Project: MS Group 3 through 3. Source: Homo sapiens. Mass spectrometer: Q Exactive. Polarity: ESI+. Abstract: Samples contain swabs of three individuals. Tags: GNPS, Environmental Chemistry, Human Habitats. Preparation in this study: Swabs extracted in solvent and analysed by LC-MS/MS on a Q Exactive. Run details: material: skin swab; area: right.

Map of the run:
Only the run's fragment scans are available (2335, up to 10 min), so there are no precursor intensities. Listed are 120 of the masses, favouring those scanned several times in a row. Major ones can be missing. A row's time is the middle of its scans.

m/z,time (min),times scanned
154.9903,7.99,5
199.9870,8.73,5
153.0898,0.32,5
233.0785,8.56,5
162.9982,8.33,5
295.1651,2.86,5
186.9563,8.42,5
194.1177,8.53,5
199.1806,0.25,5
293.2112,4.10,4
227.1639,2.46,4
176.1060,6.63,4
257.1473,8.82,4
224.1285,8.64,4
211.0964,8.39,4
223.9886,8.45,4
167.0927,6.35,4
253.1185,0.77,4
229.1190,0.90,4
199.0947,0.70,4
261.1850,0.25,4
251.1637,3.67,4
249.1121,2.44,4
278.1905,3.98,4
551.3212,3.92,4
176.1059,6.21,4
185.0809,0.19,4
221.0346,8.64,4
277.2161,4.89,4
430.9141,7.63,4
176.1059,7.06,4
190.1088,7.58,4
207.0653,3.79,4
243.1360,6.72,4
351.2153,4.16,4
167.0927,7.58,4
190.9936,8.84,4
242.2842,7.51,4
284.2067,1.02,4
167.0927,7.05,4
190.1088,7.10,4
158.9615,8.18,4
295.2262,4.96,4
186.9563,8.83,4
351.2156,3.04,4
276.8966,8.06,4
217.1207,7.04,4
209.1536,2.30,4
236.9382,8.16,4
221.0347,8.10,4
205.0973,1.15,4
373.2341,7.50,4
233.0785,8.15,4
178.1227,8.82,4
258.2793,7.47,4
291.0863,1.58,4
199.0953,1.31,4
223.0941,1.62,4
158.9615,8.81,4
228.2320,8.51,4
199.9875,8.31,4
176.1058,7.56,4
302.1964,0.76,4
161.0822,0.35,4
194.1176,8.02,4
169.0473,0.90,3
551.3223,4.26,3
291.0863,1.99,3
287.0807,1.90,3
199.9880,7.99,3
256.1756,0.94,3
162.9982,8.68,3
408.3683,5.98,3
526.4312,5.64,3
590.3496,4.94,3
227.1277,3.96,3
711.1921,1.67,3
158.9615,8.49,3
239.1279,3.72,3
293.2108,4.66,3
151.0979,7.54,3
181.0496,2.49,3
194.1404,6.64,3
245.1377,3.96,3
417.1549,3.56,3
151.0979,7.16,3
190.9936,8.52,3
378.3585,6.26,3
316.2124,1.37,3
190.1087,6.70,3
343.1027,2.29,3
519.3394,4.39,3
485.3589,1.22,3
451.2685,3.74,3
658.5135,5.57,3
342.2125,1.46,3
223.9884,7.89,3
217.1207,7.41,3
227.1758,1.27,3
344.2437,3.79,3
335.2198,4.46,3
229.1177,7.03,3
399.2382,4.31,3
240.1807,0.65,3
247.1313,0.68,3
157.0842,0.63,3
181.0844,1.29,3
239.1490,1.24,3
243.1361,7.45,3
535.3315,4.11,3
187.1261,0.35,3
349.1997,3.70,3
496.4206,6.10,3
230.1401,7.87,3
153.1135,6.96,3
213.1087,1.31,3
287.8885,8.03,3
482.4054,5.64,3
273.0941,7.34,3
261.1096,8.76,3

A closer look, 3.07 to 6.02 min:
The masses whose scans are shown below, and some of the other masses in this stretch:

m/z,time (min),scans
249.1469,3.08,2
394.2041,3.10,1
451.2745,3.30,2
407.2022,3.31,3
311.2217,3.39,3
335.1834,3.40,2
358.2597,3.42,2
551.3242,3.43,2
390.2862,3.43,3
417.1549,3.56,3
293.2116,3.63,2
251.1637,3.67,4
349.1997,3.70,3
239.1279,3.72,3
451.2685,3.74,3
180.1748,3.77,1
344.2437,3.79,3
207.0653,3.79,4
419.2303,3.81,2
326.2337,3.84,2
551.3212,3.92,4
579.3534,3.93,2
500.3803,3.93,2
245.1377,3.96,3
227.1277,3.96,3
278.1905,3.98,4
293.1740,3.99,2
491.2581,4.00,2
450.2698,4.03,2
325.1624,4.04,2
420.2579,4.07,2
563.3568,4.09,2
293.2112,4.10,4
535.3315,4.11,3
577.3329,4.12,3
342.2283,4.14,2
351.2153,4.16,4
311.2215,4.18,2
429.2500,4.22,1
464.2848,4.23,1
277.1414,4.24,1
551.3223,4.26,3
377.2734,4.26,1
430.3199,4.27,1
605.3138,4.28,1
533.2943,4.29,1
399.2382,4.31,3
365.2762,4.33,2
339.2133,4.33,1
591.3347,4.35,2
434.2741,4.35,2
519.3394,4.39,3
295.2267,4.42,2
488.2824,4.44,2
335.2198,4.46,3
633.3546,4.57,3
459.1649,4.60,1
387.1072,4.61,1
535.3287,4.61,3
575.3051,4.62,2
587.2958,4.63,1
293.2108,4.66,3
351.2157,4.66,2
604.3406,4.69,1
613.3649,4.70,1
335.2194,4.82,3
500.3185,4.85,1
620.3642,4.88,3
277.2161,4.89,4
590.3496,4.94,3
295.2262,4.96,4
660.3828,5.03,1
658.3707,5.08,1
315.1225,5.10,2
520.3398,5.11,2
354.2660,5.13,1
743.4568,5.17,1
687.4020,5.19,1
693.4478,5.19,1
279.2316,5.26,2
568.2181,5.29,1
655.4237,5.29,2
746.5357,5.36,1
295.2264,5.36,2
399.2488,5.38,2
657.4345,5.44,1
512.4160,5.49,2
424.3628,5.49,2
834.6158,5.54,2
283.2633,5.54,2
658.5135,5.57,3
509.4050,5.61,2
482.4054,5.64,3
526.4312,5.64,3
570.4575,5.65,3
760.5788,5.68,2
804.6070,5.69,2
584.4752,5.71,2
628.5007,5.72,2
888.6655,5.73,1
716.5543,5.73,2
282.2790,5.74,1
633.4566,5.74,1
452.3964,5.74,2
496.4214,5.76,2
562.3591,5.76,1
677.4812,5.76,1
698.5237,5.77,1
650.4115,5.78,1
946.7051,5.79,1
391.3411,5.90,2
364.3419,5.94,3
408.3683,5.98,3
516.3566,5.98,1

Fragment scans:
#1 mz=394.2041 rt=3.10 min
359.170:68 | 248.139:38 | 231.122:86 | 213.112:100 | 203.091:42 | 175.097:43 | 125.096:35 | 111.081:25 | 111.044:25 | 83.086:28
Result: Low-mass fragments fit 111.081 C7H11O+, 111.044 C6H7O2+, 83.086 C6H11+.

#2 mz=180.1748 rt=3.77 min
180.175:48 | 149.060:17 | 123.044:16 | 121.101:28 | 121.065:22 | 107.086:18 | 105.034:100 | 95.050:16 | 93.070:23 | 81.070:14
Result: Composition C12H22N+; not identified further. May be an in-source fragment. Some main peaks are unassigned, so the spectrum may be mixed.

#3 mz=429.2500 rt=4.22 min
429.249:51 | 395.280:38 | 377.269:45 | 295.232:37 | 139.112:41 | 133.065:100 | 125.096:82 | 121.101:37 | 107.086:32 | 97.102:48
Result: Composition C22H37O8+; not identified further. This scan alone may not settle the call.
Peaks:
97.102: C7H13+
107.086: C8H11+
121.101: C9H13+
133.065: C9H9O+
139.112: C9H15O+
429.249: precursor

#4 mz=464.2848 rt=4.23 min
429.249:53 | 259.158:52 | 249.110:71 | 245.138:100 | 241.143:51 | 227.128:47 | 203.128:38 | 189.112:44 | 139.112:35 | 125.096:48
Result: Ion formula probably C22H42NO9+.
Peaks:
139.112: C9H15O+
189.112: C9H17O4+
203.128: C10H19O4+
227.128: C12H19O4+
241.143: C13H21O4+
245.138: C12H21O5+
429.249: C22H37O8+ (H2O + NH3 lost)

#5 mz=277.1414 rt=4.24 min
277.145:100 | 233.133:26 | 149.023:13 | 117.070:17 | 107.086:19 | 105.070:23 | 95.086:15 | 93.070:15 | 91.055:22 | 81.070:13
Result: Low-mass fragments fit 107.086 C8H11+, 105.070 C8H9+, 95.086 C7H11+, 93.070 C7H9+, 91.055 C7H7+, 81.070 C6H9+. Often a marker: 91.055 (benzyl or tropylium); isomers are possible.

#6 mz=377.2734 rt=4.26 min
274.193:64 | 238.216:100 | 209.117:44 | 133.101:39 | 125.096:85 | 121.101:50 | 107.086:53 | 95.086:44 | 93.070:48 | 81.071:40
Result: Low-mass fragments fit 133.101 C10H13+, 121.101 C9H13+, 107.086 C8H11+, 95.086 C7H11+, 93.070 C7H9+, 81.071 C6H9+.

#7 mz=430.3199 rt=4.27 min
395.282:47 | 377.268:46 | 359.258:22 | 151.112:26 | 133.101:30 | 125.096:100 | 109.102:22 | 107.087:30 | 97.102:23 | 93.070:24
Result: Low-mass fragments fit 133.101 C10H13+, 109.102 C8H13+, 97.102 C7H13+, 93.070 C7H9+.

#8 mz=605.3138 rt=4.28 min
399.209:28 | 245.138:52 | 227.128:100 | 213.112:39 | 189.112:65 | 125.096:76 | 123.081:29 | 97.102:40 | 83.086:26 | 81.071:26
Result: Low-mass fragments fit 97.102 C7H13+, 83.086 C6H11+, 81.071 C6H9+.

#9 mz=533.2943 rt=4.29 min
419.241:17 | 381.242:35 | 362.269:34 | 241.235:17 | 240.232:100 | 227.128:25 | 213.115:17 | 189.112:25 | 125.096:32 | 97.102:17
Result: Ion formula probably C24H46NaO11+. This ion alone may not settle the call.

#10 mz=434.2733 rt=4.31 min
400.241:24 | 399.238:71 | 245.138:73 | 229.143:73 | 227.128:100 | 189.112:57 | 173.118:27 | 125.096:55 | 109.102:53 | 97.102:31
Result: C21H40NO8+; most likely C21H36O8 as [M+NH4]+. No structure assigned.
Peaks:
97.102: C7H13+
109.102: C8H13+
173.118: C9H17O3+
189.112: C9H17O4+
227.128: C12H19O4+
229.143: C12H21O4+
245.138: C12H21O5+
399.238: C21H35O7+ (H2O + NH3 lost)

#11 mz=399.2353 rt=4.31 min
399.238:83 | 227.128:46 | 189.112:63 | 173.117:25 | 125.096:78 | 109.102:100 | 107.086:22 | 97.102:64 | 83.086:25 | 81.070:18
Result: Elutes with scan 10, and the two masses fit one molecule, C21H36O8, as [M+NH4]+ there and [M+H-H2O]+ here. So this ion is probably C21H35O7+.
Peaks:
81.070: C6H9+
83.086: C6H11+
97.102: C7H13+
107.086: C8H11+
109.102: C8H13+
173.117: C9H17O3+
189.112: C9H17O4+
227.128: C12H19O4+
399.238: precursor

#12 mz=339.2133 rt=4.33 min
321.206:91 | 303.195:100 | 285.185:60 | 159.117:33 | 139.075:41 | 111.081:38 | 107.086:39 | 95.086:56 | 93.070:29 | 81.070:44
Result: Low-mass fragments fit 159.117 C12H15+, 111.081 C7H11O+, 107.086 C8H11+, 95.086 C7H11+, 93.070 C7H9+, 81.070 C6H9+. Candidate ion formulas, none certain: C17H32NaO5+ 0.24.

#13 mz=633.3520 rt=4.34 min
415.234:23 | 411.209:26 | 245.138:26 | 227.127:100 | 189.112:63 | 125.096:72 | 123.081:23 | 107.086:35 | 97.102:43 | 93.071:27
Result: Low-mass fragments fit 107.086 C8H11+, 97.102 C7H13+, 93.071 C7H9+.

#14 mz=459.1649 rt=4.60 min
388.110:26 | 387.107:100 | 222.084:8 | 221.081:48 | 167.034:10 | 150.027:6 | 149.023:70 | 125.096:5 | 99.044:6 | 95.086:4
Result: C24H27O9+; most likely C24H26O9 as [M+H]+. No structure assigned.
Peaks:
95.086: C7H11+
99.044: C5H7O2+
149.023: C8H5O3+
167.034: C8H7O4+
221.081: C12H13O4+
387.107: C20H19O8+ (C4H8O lost)
Ranked candidates for C24H26O9 [M+H]+:
O=C(O)c1ccc(C(=O)OCCCCOC(=O)c2ccc(C(=O)OCCCCO)cc2)cc1, p=0.40
CC(C)(CO)OC(=O)c1ccc(C(=O)OCC(C)(C)OC(=O)c2ccc(C(=O)O)cc2)cc1, p=0.05
other, p=0.55

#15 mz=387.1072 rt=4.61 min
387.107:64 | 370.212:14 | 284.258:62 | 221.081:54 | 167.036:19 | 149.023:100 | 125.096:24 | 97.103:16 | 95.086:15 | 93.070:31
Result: Low-mass fragments fit 95.086 C7H11+, 93.070 C7H9+.

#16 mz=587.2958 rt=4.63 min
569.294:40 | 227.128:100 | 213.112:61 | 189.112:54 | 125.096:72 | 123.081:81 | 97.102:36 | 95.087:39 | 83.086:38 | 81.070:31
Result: Low-mass fragments fit 97.102 C7H13+, 83.086 C6H11+, 81.070 C6H9+.

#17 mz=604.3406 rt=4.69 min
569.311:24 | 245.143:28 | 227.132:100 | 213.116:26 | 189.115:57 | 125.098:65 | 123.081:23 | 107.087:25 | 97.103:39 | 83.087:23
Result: No annotation.

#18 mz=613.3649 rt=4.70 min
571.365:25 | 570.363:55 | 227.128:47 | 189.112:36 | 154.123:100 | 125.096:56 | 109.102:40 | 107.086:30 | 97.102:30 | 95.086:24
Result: Low-mass fragments fit 109.102 C8H13+, 107.086 C8H11+, 97.102 C7H13+, 95.086 C7H11+.

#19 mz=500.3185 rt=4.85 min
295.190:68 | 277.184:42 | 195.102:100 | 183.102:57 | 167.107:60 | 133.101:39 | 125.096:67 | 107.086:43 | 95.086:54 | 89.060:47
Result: Low-mass fragments fit 133.101 C10H13+, 107.086 C8H11+, 95.086 C7H11+, 89.060 C4H9O2+. Often a marker: 89.060 (polyethylene glycol unit); isomers are possible.

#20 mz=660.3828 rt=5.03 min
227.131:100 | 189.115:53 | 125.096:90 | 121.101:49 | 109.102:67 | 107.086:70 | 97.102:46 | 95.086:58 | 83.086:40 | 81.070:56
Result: Low-mass fragments fit 121.101 C9H13+, 109.102 C8H13+, 107.086 C8H11+, 97.102 C7H13+, 95.086 C7H11+, 83.086 C6H11+, 81.070 C6H9+.

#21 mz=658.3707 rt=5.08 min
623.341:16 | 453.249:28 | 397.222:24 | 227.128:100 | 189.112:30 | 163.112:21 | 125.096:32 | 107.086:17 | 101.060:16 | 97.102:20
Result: Low-mass fragments fit 107.086 C8H11+, 101.060 C5H9O2+, 97.102 C7H13+.

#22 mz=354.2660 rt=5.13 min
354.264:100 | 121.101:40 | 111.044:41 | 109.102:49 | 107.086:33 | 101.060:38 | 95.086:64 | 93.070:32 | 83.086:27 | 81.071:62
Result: Composition C20H36NO4+; not identified further. This scan alone may not settle the call.
Peaks:
81.071: C6H9+
83.086: C6H11+
93.070: C7H9+
95.086: C7H11+
101.060: C5H9O2+
107.086: C8H11+
109.102: C8H13+
111.044: C6H7O2+
121.101: C9H13+
354.264: precursor

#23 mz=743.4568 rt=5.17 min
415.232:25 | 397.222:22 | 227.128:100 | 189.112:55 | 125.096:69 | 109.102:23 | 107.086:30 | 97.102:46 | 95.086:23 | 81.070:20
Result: C39H67O13+; most likely C39H66O13 as [M+H]+. No structure assigned. This ion alone may not settle the call.
Peaks:
81.070: C6H9+
95.086: C7H11+
97.102: C7H13+
107.086: C8H11+
109.102: C8H13+
189.112: C9H17O4+
227.128: C12H19O4+
397.222: C21H33O7+
415.232: C21H35O8+

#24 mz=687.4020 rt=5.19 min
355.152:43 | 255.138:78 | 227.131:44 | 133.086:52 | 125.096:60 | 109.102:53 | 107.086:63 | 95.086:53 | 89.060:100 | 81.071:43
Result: Low-mass fragments fit 133.086 C6H13O3+, 109.102 C8H13+, 107.086 C8H11+, 95.086 C7H11+, 89.060 C4H9O2+, 81.071 C6H9+. Often a marker: 133.086 (polyethylene glycol unit), 89.060 (polyethylene glycol unit); isomers are possible.

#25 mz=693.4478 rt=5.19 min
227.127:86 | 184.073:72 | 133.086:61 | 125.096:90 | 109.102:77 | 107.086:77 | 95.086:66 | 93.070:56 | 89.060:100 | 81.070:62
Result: Low-mass fragments fit 133.086 C6H13O3+, 109.102 C8H13+, 107.086 C8H11+, 95.086 C7H11+, 93.070 C7H9+, 89.060 C4H9O2+, 81.070 C6H9+. Often a marker: 133.086 (polyethylene glycol unit), 89.060 (polyethylene glycol unit); isomers are possible.

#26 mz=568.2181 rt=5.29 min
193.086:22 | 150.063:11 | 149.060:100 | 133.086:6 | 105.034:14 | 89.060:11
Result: C30H34NO10+; most likely C30H30O10 as [M+NH4]+. No structure assigned.
Peaks:
89.060: C4H9O2+
105.034: C7H5O+
133.086: C6H13O3+
149.060: C9H9O2+
193.086: C11H13O3+
Ranked candidates for C30H30O10 [M+NH4]+:
O=C(OCCOCCOC(=O)c1ccccc1C(=O)OCCOCCOC(=O)c1ccccc1)c1ccccc1 (in silico), p=0.18
other, p=0.82

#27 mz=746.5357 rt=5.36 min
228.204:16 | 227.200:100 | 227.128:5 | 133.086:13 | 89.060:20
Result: Ion formula probably C37H77O14+. The selected precursor is its M+1 isotope peak.

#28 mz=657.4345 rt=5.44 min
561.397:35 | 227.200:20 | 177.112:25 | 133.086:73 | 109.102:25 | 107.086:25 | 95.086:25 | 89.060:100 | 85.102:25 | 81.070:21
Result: Candidate ion formulas, none certain: C39H61O8+ 0.83; C37H62NaO8+ 0.14. The first would be C39H60O8 as [M+H]+. If C39H61O8+: fragment formulas: 561.397 C37H53O4+, 227.200 C14H27O2+, 109.102 C8H13+, 107.086 C8H11+, 95.086 C7H11+, 85.102 C6H13+, 81.070 C6H9+.

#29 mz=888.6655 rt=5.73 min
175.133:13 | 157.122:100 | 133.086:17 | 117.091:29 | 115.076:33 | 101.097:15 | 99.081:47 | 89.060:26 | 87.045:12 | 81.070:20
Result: Low-mass fragments fit 117.091 C6H13O2+, 115.076 C6H11O2+, 101.097 C6H13O+, 99.081 C6H11O+, 89.060 C4H9O2+, 87.045 C4H7O2+, 81.070 C6H9+. Often a marker: 89.060 (polyethylene glycol unit); isomers are possible.

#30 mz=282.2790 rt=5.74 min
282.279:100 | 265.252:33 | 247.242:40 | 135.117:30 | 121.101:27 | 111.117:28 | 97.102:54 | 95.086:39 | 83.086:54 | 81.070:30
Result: Tentatively the lipid FA 18:1 amide (C18H35NO, [M+H]+).
Peaks:
81.070: C6H9+
83.086: C6H11+
95.086: C7H11+
97.102: C7H13+
111.117: C8H15+
121.101: C9H13+
135.117: C10H15+
247.242: C18H31+ (H2O + NH3 lost)
265.252: C18H33O+ (NH3 lost)
282.279: precursor

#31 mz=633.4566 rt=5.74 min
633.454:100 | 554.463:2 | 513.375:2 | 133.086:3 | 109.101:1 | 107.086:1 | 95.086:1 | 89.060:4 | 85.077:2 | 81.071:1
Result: C32H66NaO10+; most likely C32H66O10 as [M+Na]+. No structure assigned. Likely class: Organooxygen compounds. This ion alone may not settle the call.
Peaks:
81.071: C6H9+
89.060: C4H9O2+
95.086: C7H11+
107.086: C8H11+
109.101: C8H13+
133.086: C6H13O3+
513.375: C27H54NaO7+
633.454: precursor

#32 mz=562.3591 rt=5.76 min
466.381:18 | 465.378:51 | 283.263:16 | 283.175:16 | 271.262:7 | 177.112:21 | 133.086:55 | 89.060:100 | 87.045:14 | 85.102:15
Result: C25H56NO10S+; most likely C25H52O10S as [M+NH4]+. No structure assigned. Likely class: Organic sulfuric acids and derivatives.
Peaks:
85.102: C6H13+
87.045: C4H7O2+
89.060: C4H9O2+
133.086: C6H13O3+
177.112: C8H17O4+
271.262: C17H35O2+
283.175: C12H27O7+
283.263: C18H35O2+
465.378: C25H53O7+ (H3NO3S lost)
Ranked candidates for C25H52O10S [M+NH4]+:
CCCCCCCCCCCCCOCCOCCOCCOCCOCCOCCOS(=O)(=O)O, p=0.47
other, p=0.53

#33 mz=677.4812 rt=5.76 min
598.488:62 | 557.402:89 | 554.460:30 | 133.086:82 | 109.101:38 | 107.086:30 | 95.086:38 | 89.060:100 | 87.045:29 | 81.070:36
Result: C34H70NaO11+; most likely C34H70O11 as [M+Na]+. No structure assigned. Likely class: Organooxygen compounds. This ion alone may not settle the call.
Peaks:
81.070: C6H9+
89.060: C4H9O2+
95.086: C7H11+
107.086: C8H11+
109.101: C8H13+
133.086: C6H13O3+
557.402: C29H58NaO8+

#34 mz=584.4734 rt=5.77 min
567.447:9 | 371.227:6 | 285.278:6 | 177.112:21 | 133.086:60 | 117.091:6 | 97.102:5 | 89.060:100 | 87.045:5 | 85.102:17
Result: [M+NH4]+ of C30H62O9; a weak lead is CCCCCCCCCCCCCCOCCOCCOCCOCCOCCOCCOCCOCCO or something close to it. Likely class: Organooxygen compounds.
Peaks:
85.102: C6H13+
87.045: C4H7O2+
89.060: C4H9O2+
97.102: C7H13+
117.091: C6H13O2+
133.086: C6H13O3+
177.112: C8H17O4+
285.278: C18H37O2+
371.227: C16H35O9+
567.447: C30H63O9+ (NH3 lost)

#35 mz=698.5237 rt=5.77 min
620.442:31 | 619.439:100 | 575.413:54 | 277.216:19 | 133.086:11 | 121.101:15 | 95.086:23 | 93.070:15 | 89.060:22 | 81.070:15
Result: Low-mass fragments fit 121.101 C9H13+, 95.086 C7H11+, 93.070 C7H9+, 89.060 C4H9O2+, 81.070 C6H9+. Often a marker: 89.060 (polyethylene glycol unit); isomers are possible.

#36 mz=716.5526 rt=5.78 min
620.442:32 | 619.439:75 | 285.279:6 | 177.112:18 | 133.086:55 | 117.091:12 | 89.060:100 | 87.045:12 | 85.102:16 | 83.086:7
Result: [M+NH4]+ of C36H74O12; a weak lead is CCCCCCCCCCCCCCOCCOCCOCCOCCOCCOCCOCCOCCOCCOCCOCCO or something close to it. Likely class: Organooxygen compounds.
Peaks:
83.086: C6H11+
85.102: C6H13+
87.045: C4H7O2+
89.060: C4H9O2+
117.091: C6H13O2+
133.086: C6H13O3+
177.112: C8H17O4+
285.279: C18H37O2+
Ranked candidates for C36H74O12 [M+NH4]+:
CCCCCCCCCCCCCCOCCOCCOCCOCCOCCOCCOCCOCCOCCOCCOCCO, p=0.38
other, p=0.62

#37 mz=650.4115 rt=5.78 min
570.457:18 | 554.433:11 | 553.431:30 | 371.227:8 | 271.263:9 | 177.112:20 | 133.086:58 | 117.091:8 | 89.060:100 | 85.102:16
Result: [M+NH4]+ of C29H60O12S; a weak lead is CCCCCCCCCCCCCOCCOCCOCCOCCOCCOCCOCCOCCOS(=O)(=O)O or something close to it. Likely class: Organic sulfuric acids and derivatives.
Peaks:
85.102: C6H13+
89.060: C4H9O2+
117.091: C6H13O2+
133.086: C6H13O3+
177.112: C8H17O4+
271.263: C17H35O2+
371.227: C16H35O9+
553.431: C29H61O9+ (H3NO3S lost)
Ranked candidates for C29H60O12S [M+NH4]+:
CCCCCCCCCCCCCOCCOCCOCCOCCOCCOCCOCCOCCOS(=O)(=O)O, p=0.40
other, p=0.60

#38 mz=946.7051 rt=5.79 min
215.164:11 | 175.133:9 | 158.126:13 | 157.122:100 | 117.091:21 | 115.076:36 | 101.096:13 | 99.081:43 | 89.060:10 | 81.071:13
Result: Ion formula probably C48H100NO16+.
Peaks:
81.071: C6H9+
89.060: C4H9O2+
99.081: C6H11O+
101.096: C6H13O+
115.076: C6H11O2+
117.091: C6H13O2+
157.122: C9H17O2+
175.133: C9H19O3+
215.164: C12H23O3+
Ranked candidates for C48H96O16 [M+NH4]+:
C=CCOCC(C)OCC(C)OCC(C)OCC(C)OCC(C)OCC(C)OCC(C)OCC(C)OCC(C)OCC(C)OCC(C)OCC(C)OCC(C)OCC(C)OCC(C)O (in silico), p=0.10
C=CCOC(C)COC(C)COC(C)COC(C)COC(C)COC(C)COC(C)COC(C)COC(C)COC(C)COC(C)COC(C)COC(C)COC(C)COC(C)CO (in silico), p=0.04
other, p=0.86

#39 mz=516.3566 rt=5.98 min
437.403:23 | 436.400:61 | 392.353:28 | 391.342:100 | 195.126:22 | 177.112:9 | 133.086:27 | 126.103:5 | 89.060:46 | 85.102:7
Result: Ion formula probably C24H54NO8S+. This spectrum alone may not be enough to confirm it.
Peaks:
85.102: C6H13+
89.060: C4H9O2+
133.086: C6H13O3+
177.112: C8H17O4+
195.126: C11H17NO2+•
391.342: C22H47O5+

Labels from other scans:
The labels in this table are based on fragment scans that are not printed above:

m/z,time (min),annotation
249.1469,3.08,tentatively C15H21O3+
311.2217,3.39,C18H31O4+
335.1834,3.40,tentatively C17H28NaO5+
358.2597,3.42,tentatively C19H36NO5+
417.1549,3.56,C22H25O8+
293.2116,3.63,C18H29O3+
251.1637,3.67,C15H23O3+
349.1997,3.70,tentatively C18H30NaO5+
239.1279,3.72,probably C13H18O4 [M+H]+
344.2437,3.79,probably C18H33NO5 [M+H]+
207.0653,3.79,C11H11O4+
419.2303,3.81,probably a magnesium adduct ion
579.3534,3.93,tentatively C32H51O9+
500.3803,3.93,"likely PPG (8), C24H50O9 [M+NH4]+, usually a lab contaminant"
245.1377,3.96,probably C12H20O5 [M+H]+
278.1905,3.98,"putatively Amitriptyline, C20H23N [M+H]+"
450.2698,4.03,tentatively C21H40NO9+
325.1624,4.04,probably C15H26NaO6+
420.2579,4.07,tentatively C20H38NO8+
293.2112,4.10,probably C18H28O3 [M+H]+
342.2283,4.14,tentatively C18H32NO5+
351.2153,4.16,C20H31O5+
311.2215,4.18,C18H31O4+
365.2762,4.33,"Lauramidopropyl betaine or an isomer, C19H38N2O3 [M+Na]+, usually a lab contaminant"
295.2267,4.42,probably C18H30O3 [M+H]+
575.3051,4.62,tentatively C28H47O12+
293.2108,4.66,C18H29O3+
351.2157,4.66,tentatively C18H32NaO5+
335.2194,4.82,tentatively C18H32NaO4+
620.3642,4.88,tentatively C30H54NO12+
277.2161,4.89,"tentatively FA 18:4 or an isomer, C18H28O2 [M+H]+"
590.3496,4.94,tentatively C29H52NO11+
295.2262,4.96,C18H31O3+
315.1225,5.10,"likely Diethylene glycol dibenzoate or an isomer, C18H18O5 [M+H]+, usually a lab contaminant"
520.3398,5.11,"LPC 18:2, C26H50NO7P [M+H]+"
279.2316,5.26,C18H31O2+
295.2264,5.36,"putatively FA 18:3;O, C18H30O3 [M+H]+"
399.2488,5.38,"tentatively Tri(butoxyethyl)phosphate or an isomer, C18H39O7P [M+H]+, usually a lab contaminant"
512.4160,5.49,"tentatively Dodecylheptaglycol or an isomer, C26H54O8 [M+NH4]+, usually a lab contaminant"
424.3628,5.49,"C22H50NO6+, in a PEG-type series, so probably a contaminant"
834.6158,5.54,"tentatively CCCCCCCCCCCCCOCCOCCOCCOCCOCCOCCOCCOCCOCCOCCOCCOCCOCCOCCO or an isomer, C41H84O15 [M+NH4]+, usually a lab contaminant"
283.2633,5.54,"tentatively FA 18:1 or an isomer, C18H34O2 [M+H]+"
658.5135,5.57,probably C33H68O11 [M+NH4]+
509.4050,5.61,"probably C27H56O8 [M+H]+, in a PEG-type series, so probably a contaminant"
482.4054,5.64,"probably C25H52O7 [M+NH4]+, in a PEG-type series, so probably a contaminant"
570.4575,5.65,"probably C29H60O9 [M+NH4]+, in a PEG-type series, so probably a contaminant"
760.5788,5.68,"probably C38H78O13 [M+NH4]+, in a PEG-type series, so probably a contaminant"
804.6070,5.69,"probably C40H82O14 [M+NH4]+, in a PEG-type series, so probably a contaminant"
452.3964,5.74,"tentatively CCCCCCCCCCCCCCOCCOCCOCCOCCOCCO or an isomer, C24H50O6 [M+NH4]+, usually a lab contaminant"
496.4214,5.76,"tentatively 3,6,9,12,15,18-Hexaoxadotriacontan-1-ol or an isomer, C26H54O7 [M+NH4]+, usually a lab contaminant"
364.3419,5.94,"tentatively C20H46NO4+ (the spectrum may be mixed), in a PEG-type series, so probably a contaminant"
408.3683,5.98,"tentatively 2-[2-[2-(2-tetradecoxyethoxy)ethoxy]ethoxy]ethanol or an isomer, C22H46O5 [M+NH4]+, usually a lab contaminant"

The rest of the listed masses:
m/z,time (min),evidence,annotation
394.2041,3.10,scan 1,unknown
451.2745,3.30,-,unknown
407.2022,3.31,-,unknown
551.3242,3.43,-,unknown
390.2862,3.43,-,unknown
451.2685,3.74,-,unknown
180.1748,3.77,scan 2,probably C12H22N+ (the spectrum may be mixed)
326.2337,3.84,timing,probably [M+H-H2O]+ of the molecule that gives 344.2437 (C18H33NO5)
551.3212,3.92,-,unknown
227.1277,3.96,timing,probably [M+H-H2O]+ of the molecule that gives 245.1377 (C12H20O5)
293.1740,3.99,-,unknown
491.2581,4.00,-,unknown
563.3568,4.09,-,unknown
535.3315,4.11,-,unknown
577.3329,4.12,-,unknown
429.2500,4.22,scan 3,probably C22H37O8+
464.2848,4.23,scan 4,tentatively C22H42NO9+
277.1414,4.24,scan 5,unknown
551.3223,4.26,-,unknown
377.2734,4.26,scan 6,unknown
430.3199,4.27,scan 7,unknown
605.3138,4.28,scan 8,unknown
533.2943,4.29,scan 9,tentatively C24H46NaO11+
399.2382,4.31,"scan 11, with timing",probably [M+H-H2O]+ of the molecule that gives 434.2741 (C21H36O8)
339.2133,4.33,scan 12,unknown
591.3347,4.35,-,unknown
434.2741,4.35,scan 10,probably C21H36O8 [M+NH4]+
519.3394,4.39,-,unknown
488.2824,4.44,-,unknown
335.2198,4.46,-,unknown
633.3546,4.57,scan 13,unknown
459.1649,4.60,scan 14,probably C24H26O9 [M+H]+
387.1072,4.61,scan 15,unknown
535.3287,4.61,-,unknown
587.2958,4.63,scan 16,unknown
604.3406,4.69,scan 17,unknown
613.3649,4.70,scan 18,unknown
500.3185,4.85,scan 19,unknown
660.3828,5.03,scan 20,unknown
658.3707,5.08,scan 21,unknown
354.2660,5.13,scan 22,probably C20H36NO4+
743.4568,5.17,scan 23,probably C39H66O13 [M+H]+
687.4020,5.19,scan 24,unknown
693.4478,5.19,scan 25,unknown
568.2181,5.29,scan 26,probably C30H30O10 [M+NH4]+
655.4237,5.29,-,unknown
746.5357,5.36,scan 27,perhaps an isotope peak of C37H77O14+
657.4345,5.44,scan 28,unknown
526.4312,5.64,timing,"probably [M+NH4]+ of the molecule that gives 509.4050 (C27H56O8), in a PEG-type series, so probably a contaminant"
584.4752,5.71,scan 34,"tentatively CCCCCCCCCCCCCCOCCOCCOCCOCCOCCOCCOCCOCCO or an isomer, C30H62O9 [M+NH4]+, usually a lab contaminant"
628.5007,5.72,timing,probably [M+NH4]+ of the molecule that gives 633.4566 (C32H66O10)
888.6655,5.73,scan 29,unknown
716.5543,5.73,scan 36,"tentatively CCCCCCCCCCCCCCOCCOCCOCCOCCOCCOCCOCCOCCOCCOCCOCCO or an isomer, C36H74O12 [M+NH4]+, usually a lab contaminant"
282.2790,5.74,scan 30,"tentatively FA 18:1 amide, C18H35NO [M+H]+, usually a lab contaminant"
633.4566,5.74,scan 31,probably C32H66O10 [M+Na]+
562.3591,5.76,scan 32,probably C25H52O10S [M+NH4]+
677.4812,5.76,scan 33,probably C34H70O11 [M+Na]+
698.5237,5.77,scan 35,unknown
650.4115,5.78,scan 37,"tentatively CCCCCCCCCCCCCOCCOCCOCCOCCOCCOCCOCCOCCOS(=O)(=O)O or an isomer, C29H60O12S [M+NH4]+, usually a lab contaminant"
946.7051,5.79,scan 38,tentatively C48H100NO16+
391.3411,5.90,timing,"probably [M+H]+ of the molecule that gives 408.3683 (C22H46O5), usually a lab contaminant"
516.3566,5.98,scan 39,tentatively C24H54NO8S+

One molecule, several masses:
- At 3.79 min, 2 masses probably come from one molecule, C18H33NO5: 344.2437 [M+H]+ and 326.2337 [M+H-H2O]+.
- At 3.96 min, 2 masses probably come from one molecule, C12H20O5: 245.1377 [M+H]+ and 227.1277 [M+H-H2O]+.
- At 4.35 min, 2 masses probably come from one molecule, C21H36O8: 434.2741 [M+NH4]+ and 399.2382 [M+H-H2O]+.
- At 5.61 min, 2 masses probably come from one molecule, C27H56O8, in a PEG-type series, so probably a contaminant: 509.4050 [M+H]+ and 526.4312 [M+NH4]+.
- At 5.74 min, 2 masses probably come from one molecule, C32H66O10: 633.4566 [M+Na]+ and 628.5007 [M+NH4]+.
- At 5.98 min, 2 masses probably come from one molecule, tentatively 2-[2-[2-(2-tetradecoxyethoxy)ethoxy]ethoxy]ethanol or an isomer (C22H46O5), usually a lab contaminant: 408.3683 [M+NH4]+ and 391.3411 [M+H]+.